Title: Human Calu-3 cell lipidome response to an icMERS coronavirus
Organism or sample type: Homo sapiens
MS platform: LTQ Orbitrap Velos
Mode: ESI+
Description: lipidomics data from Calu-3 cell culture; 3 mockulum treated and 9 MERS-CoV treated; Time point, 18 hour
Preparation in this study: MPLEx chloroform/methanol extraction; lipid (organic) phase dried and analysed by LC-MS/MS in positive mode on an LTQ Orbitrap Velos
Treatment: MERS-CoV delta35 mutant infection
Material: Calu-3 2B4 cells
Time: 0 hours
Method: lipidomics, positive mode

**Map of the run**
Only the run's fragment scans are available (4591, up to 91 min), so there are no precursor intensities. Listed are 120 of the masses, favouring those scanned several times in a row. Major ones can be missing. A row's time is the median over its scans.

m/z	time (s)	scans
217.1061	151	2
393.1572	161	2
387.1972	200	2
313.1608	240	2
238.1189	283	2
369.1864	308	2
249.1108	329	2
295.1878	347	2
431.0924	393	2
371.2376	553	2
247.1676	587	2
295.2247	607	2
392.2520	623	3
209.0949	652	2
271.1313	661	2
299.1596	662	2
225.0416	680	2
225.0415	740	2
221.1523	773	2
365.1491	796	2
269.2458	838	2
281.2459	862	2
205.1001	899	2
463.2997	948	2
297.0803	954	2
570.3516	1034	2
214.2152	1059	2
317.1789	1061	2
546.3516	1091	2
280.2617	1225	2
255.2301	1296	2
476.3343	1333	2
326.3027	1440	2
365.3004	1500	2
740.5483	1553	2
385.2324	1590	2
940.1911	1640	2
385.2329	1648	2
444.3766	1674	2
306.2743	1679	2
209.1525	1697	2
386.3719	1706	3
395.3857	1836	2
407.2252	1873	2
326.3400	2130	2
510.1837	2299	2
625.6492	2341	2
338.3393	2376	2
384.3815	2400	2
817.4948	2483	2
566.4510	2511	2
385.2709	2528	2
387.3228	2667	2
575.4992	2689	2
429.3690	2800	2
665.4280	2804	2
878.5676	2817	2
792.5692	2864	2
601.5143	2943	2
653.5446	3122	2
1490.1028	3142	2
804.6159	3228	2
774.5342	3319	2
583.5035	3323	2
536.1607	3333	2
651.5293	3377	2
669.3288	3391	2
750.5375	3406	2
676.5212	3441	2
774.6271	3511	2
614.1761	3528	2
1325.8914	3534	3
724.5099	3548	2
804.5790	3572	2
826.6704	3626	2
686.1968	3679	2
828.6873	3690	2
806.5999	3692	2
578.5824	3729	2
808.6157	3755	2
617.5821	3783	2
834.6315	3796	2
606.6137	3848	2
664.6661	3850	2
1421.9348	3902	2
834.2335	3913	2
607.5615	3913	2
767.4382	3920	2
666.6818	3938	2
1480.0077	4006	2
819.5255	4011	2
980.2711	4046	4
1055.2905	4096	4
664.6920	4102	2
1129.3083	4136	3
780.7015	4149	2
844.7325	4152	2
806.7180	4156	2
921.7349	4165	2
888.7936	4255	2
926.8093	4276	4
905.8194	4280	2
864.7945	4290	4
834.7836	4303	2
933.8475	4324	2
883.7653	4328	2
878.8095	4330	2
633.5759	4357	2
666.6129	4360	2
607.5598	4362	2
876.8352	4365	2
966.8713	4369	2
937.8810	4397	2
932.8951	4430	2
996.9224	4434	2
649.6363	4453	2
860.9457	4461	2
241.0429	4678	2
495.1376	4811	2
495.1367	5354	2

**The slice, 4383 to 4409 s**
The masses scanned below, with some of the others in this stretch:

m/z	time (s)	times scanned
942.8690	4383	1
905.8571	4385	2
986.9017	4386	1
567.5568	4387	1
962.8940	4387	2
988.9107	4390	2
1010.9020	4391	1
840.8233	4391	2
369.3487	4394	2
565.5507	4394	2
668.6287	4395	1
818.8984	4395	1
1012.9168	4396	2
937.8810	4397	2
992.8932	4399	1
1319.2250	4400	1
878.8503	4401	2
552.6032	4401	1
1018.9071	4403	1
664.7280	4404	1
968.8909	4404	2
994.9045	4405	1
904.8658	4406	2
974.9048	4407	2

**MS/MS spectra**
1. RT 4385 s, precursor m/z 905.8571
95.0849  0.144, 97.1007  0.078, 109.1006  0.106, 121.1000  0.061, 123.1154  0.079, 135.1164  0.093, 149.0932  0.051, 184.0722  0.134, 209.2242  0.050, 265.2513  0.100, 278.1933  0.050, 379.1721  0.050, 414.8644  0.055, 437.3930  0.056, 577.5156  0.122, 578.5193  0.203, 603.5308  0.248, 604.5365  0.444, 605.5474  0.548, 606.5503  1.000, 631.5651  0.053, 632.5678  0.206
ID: Ion formula probably C57H113N2O5+. This scan alone may not settle the call.

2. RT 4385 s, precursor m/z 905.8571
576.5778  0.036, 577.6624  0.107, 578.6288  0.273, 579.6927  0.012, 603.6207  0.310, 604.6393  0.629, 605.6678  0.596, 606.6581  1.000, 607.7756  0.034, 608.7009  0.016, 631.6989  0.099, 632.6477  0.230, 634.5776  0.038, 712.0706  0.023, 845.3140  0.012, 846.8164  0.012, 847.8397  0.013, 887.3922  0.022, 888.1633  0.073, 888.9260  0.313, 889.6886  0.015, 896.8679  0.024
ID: Ion formula probably C57H113N2O5+. This scan alone may not settle the call.

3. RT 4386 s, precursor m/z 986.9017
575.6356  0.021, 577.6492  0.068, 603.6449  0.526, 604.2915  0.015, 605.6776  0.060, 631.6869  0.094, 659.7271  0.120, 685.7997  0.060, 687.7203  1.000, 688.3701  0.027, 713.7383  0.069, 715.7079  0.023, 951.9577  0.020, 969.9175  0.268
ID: Composition C63H120NO6+; not identified further. This scan alone may not settle the call. Confidence 0.94.

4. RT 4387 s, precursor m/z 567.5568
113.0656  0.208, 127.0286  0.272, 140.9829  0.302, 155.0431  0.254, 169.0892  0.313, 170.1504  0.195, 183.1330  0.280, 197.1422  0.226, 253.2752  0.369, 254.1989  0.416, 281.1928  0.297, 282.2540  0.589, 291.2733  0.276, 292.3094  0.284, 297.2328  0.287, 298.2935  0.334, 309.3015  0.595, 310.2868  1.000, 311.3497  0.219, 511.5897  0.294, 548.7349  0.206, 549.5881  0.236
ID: Ion formula probably C39H71N2+. This scan alone may not settle the call.

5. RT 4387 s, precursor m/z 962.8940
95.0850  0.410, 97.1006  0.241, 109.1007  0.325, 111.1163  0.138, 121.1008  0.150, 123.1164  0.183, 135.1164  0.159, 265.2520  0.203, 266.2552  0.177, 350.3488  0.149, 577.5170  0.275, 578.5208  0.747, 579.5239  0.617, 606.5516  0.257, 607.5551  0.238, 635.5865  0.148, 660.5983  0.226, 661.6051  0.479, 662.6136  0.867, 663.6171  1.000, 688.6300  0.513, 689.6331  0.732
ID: Ion formula probably C61H118NO6+. What was isolated is the M+2 isotope of that ion.

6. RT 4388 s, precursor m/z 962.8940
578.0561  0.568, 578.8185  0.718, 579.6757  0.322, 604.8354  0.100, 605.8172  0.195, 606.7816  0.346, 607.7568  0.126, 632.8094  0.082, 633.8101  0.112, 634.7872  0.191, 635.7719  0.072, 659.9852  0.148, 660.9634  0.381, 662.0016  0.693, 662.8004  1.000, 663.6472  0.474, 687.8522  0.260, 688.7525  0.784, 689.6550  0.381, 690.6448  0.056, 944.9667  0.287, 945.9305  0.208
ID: Ion formula probably C61H118NO6+. What was isolated is the M+2 isotope of that ion.

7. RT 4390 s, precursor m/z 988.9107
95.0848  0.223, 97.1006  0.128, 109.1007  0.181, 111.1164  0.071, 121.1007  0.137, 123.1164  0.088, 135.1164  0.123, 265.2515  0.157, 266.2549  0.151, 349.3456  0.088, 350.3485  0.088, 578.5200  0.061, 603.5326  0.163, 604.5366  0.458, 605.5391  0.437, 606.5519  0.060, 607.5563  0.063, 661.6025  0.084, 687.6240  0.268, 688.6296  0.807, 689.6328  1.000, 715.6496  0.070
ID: Ion formula probably C63H120NO6+. What was isolated is the M+2 isotope of that ion.

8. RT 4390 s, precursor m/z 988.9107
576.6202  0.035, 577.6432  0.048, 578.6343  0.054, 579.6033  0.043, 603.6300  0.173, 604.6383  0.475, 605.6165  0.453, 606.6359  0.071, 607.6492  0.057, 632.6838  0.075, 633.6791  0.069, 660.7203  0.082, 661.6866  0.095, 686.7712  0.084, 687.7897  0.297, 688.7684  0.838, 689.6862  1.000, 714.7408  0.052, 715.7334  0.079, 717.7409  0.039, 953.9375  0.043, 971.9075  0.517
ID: Ion formula probably C63H120NO6+. What was isolated is the M+2 isotope of that ion.

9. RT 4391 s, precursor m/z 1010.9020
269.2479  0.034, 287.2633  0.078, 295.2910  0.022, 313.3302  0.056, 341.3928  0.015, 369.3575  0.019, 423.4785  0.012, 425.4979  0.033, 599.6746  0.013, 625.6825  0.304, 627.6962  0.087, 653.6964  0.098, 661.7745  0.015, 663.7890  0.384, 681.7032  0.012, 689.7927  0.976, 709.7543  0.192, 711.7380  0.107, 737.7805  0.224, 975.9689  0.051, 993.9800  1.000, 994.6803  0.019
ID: Ion formula probably C65H120NO6+. This scan alone may not settle the call.

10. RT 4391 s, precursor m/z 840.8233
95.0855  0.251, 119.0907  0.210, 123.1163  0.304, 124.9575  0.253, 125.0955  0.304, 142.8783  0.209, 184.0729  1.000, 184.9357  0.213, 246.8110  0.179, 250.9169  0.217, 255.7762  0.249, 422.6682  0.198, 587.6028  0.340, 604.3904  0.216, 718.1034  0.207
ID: Small ions: 125.0955 C8H13O+, 123.1163 C9H15+, 95.0855 C7H11+.

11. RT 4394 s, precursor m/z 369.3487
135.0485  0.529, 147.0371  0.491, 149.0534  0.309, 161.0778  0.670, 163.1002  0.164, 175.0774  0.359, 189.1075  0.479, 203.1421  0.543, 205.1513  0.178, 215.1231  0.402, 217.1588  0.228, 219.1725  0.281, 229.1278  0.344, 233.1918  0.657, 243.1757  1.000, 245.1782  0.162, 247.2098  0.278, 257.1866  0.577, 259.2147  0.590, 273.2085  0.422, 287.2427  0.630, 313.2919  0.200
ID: Composition C27H45+; not identified further. This scan alone may not settle the call. Some main peaks are unassigned, so the spectrum may be mixed.

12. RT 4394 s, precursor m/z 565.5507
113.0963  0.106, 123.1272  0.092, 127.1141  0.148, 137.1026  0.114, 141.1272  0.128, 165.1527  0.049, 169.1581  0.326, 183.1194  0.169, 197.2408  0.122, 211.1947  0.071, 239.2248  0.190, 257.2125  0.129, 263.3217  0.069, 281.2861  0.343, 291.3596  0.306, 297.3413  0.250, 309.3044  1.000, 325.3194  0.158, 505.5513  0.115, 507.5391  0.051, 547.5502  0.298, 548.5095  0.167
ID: Small ions: 169.1581 C11H21O+, 141.1272 C9H17O+, 113.0963 C7H13O+.

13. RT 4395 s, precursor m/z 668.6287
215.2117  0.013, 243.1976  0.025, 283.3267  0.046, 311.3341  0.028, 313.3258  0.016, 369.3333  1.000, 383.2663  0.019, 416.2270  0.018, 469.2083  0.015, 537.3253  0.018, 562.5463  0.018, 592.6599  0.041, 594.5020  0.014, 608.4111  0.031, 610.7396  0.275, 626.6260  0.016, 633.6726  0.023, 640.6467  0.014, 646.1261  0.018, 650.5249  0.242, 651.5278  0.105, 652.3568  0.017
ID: Composition C45H82NO2+; not identified further. This scan alone may not settle the call. Some main peaks are unassigned, so the spectrum may be mixed.

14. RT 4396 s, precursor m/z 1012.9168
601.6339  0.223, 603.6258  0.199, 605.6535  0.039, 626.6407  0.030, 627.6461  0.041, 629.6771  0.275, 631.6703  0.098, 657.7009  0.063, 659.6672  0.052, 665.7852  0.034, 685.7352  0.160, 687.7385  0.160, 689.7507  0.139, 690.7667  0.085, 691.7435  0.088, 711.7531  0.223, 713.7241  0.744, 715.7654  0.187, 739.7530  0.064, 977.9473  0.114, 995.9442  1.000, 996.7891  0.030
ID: Ion formula probably C65H122NO6+.

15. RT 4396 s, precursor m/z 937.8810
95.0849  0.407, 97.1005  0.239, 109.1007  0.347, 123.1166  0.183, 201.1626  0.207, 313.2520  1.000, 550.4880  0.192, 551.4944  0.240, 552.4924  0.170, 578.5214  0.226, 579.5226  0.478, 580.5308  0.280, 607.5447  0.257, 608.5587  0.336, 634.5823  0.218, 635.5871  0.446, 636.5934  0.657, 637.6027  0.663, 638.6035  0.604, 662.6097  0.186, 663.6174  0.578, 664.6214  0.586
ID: Small ions: 123.1166 C9H15+, 109.1007 C8H13+, 97.1005 C7H13+, 95.0849 C7H11+.

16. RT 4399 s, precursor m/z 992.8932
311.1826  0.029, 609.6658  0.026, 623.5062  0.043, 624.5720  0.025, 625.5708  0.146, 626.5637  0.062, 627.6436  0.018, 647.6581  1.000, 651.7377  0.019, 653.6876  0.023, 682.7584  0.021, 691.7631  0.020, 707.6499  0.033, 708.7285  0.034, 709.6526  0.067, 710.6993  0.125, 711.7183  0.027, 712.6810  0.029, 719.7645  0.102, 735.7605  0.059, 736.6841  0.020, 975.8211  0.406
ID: Ion formula probably C65H118NO5+. This scan alone may not settle the call. Confidence 0.72.
Peaks: m/z 710.6993 C45H92NO4+ | m/z 719.7645 C49H99O2+

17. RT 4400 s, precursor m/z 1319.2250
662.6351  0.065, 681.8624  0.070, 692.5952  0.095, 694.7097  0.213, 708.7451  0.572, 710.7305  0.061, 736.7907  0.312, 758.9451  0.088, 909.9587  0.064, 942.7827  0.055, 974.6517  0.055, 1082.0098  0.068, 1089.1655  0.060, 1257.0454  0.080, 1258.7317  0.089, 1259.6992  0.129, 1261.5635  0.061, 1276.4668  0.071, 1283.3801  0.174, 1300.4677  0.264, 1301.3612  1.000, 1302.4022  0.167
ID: Ion formula probably C90H160NO4+. Another ion of the same compound would help confirm this.

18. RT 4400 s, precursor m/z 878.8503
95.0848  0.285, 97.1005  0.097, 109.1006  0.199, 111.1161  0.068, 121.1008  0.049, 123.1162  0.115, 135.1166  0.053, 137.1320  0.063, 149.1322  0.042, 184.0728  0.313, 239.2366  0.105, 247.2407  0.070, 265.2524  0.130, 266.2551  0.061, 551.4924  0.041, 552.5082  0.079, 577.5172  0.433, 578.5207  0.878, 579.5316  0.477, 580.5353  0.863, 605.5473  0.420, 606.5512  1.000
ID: Small ions: 137.1320 C10H17+, 135.1166 C10H15+, 123.1162 C9H15+, 111.1161 C8H15+, 109.1006 C8H13+, 97.1005 C7H13+, 95.0848 C7H11+.

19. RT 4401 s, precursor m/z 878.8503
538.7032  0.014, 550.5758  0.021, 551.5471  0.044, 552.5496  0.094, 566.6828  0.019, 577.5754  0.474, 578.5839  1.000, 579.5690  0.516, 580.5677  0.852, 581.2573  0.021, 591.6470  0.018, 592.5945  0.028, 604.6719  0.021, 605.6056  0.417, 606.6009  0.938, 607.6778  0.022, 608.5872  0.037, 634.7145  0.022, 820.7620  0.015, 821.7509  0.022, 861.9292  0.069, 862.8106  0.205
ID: Ion formula probably C56H112NO5+. This scan alone may not settle the call.

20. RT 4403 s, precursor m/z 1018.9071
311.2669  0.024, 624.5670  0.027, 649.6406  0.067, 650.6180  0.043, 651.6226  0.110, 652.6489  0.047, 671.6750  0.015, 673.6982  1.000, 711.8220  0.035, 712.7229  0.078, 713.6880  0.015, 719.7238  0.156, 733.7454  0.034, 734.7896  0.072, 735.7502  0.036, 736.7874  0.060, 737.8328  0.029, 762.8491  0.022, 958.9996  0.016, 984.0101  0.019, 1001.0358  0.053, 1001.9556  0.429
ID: Ion formula probably C67H120NO5+. This scan alone may not settle the call.

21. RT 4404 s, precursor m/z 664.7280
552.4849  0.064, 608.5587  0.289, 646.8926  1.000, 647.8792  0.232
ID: Likely inorganic or metal-containing ion. Confidence 0.80.

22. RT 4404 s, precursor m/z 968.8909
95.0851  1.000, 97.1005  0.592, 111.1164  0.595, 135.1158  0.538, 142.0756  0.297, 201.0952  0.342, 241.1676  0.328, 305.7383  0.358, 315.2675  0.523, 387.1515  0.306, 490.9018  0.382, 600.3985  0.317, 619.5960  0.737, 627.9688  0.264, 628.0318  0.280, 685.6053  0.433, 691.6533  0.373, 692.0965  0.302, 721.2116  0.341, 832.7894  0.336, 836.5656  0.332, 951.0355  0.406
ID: Ion formula probably C63H118NO5+. This scan alone may not settle the call.

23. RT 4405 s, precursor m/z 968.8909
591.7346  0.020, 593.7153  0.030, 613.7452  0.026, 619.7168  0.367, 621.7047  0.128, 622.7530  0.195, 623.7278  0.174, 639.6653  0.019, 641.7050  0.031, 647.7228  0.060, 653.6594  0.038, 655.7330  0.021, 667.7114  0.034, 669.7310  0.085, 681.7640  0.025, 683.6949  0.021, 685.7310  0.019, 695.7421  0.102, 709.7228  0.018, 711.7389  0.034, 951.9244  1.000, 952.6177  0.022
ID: Ion formula probably C63H118NO5+. This scan alone may not settle the call.

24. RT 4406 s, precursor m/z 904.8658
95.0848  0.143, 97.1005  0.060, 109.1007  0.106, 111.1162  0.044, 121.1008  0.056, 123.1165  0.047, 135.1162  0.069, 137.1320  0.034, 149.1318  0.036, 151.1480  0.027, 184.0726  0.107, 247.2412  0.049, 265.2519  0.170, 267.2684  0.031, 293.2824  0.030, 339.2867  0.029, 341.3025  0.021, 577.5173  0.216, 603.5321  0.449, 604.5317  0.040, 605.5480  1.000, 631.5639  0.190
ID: Ion formula probably C58H114NO5+. This scan alone may not settle the call. Confidence 0.71.
Peaks: m/z 95.0848 C7H11+ | m/z 97.1005 C7H13+ | m/z 109.1007 C8H13+ | m/z 111.1162 C8H15+ | m/z 121.1008 C9H13+ | m/z 123.1165 C9H15+ | m/z 135.1162 C10H15+ | m/z 247.2412 C18H31+ | m/z 265.2519 C18H33O+ | m/z 577.5173 C37H69O4+ | m/z 605.5480 C39H73O4+

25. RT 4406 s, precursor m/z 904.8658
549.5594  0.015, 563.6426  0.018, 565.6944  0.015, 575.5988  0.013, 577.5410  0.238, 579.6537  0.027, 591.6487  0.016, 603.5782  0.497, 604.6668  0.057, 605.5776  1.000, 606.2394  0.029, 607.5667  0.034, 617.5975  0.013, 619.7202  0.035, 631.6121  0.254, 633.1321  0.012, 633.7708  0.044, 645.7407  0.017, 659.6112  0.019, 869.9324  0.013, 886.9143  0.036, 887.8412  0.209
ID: Ion formula probably C58H114NO5+. This scan alone may not settle the call.

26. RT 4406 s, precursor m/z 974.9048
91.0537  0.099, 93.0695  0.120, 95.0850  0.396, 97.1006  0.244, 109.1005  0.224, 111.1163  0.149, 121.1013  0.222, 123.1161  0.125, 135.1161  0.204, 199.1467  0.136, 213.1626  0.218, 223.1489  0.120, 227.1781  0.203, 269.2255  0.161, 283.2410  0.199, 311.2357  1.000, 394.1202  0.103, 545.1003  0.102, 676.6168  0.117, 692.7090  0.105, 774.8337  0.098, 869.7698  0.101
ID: Ion formula probably C62H120NO6+.
Peaks: m/z 91.0537 C7H7+ | m/z 93.0695 C7H9+ | m/z 95.0850 C7H11+ | m/z 97.1006 C7H13+ | m/z 109.1005 C8H13+ | m/z 111.1163 C8H15+ | m/z 121.1013 C9H13+ | m/z 123.1161 C9H15+ | m/z 135.1161 C10H15+ | m/z 199.1467 C15H19+ | m/z 213.1626 C16H21+ | m/z 227.1781 C17H23+ | m/z 269.2255 C20H29+ | m/z 283.2410 C21H31+ | m/z 311.2357 C22H31O+

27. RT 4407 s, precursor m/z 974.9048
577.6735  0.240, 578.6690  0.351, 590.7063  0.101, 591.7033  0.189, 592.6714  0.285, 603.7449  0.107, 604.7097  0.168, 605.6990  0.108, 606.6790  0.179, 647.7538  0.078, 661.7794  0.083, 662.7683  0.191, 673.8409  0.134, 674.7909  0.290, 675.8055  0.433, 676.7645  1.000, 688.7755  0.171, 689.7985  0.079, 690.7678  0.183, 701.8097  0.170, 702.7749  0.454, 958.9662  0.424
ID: Ion formula probably C62H120NO6+.

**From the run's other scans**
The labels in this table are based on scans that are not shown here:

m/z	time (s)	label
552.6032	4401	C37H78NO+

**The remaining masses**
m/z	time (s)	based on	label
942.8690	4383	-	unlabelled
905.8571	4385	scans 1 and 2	tentatively C57H113N2O5+
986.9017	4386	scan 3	probably C63H120NO6+
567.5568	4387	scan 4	tentatively C39H71N2+
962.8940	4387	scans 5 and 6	perhaps an isotope peak of C61H118NO6+
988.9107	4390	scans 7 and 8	perhaps an isotope peak of C63H120NO6+
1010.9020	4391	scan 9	tentatively C65H120NO6+
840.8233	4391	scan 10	unlabelled
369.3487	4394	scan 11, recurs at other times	probably C27H45+ (the spectrum may be mixed) (perhaps background, or a peak's tail)
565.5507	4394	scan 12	unlabelled
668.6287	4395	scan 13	probably C45H82NO2+ (the spectrum may be mixed)
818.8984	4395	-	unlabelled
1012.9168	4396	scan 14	tentatively C65H122NO6+
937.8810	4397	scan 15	unlabelled
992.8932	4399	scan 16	tentatively C65H118NO5+
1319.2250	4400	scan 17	tentatively C90H160NO4+
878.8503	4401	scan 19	tentatively C56H112NO5+
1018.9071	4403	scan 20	tentatively C67H120NO5+
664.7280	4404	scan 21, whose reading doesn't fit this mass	unlabelled
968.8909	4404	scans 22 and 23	tentatively C63H118NO5+
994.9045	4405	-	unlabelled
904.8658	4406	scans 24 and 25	tentatively C58H114NO5+
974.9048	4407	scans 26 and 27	tentatively C62H120NO6+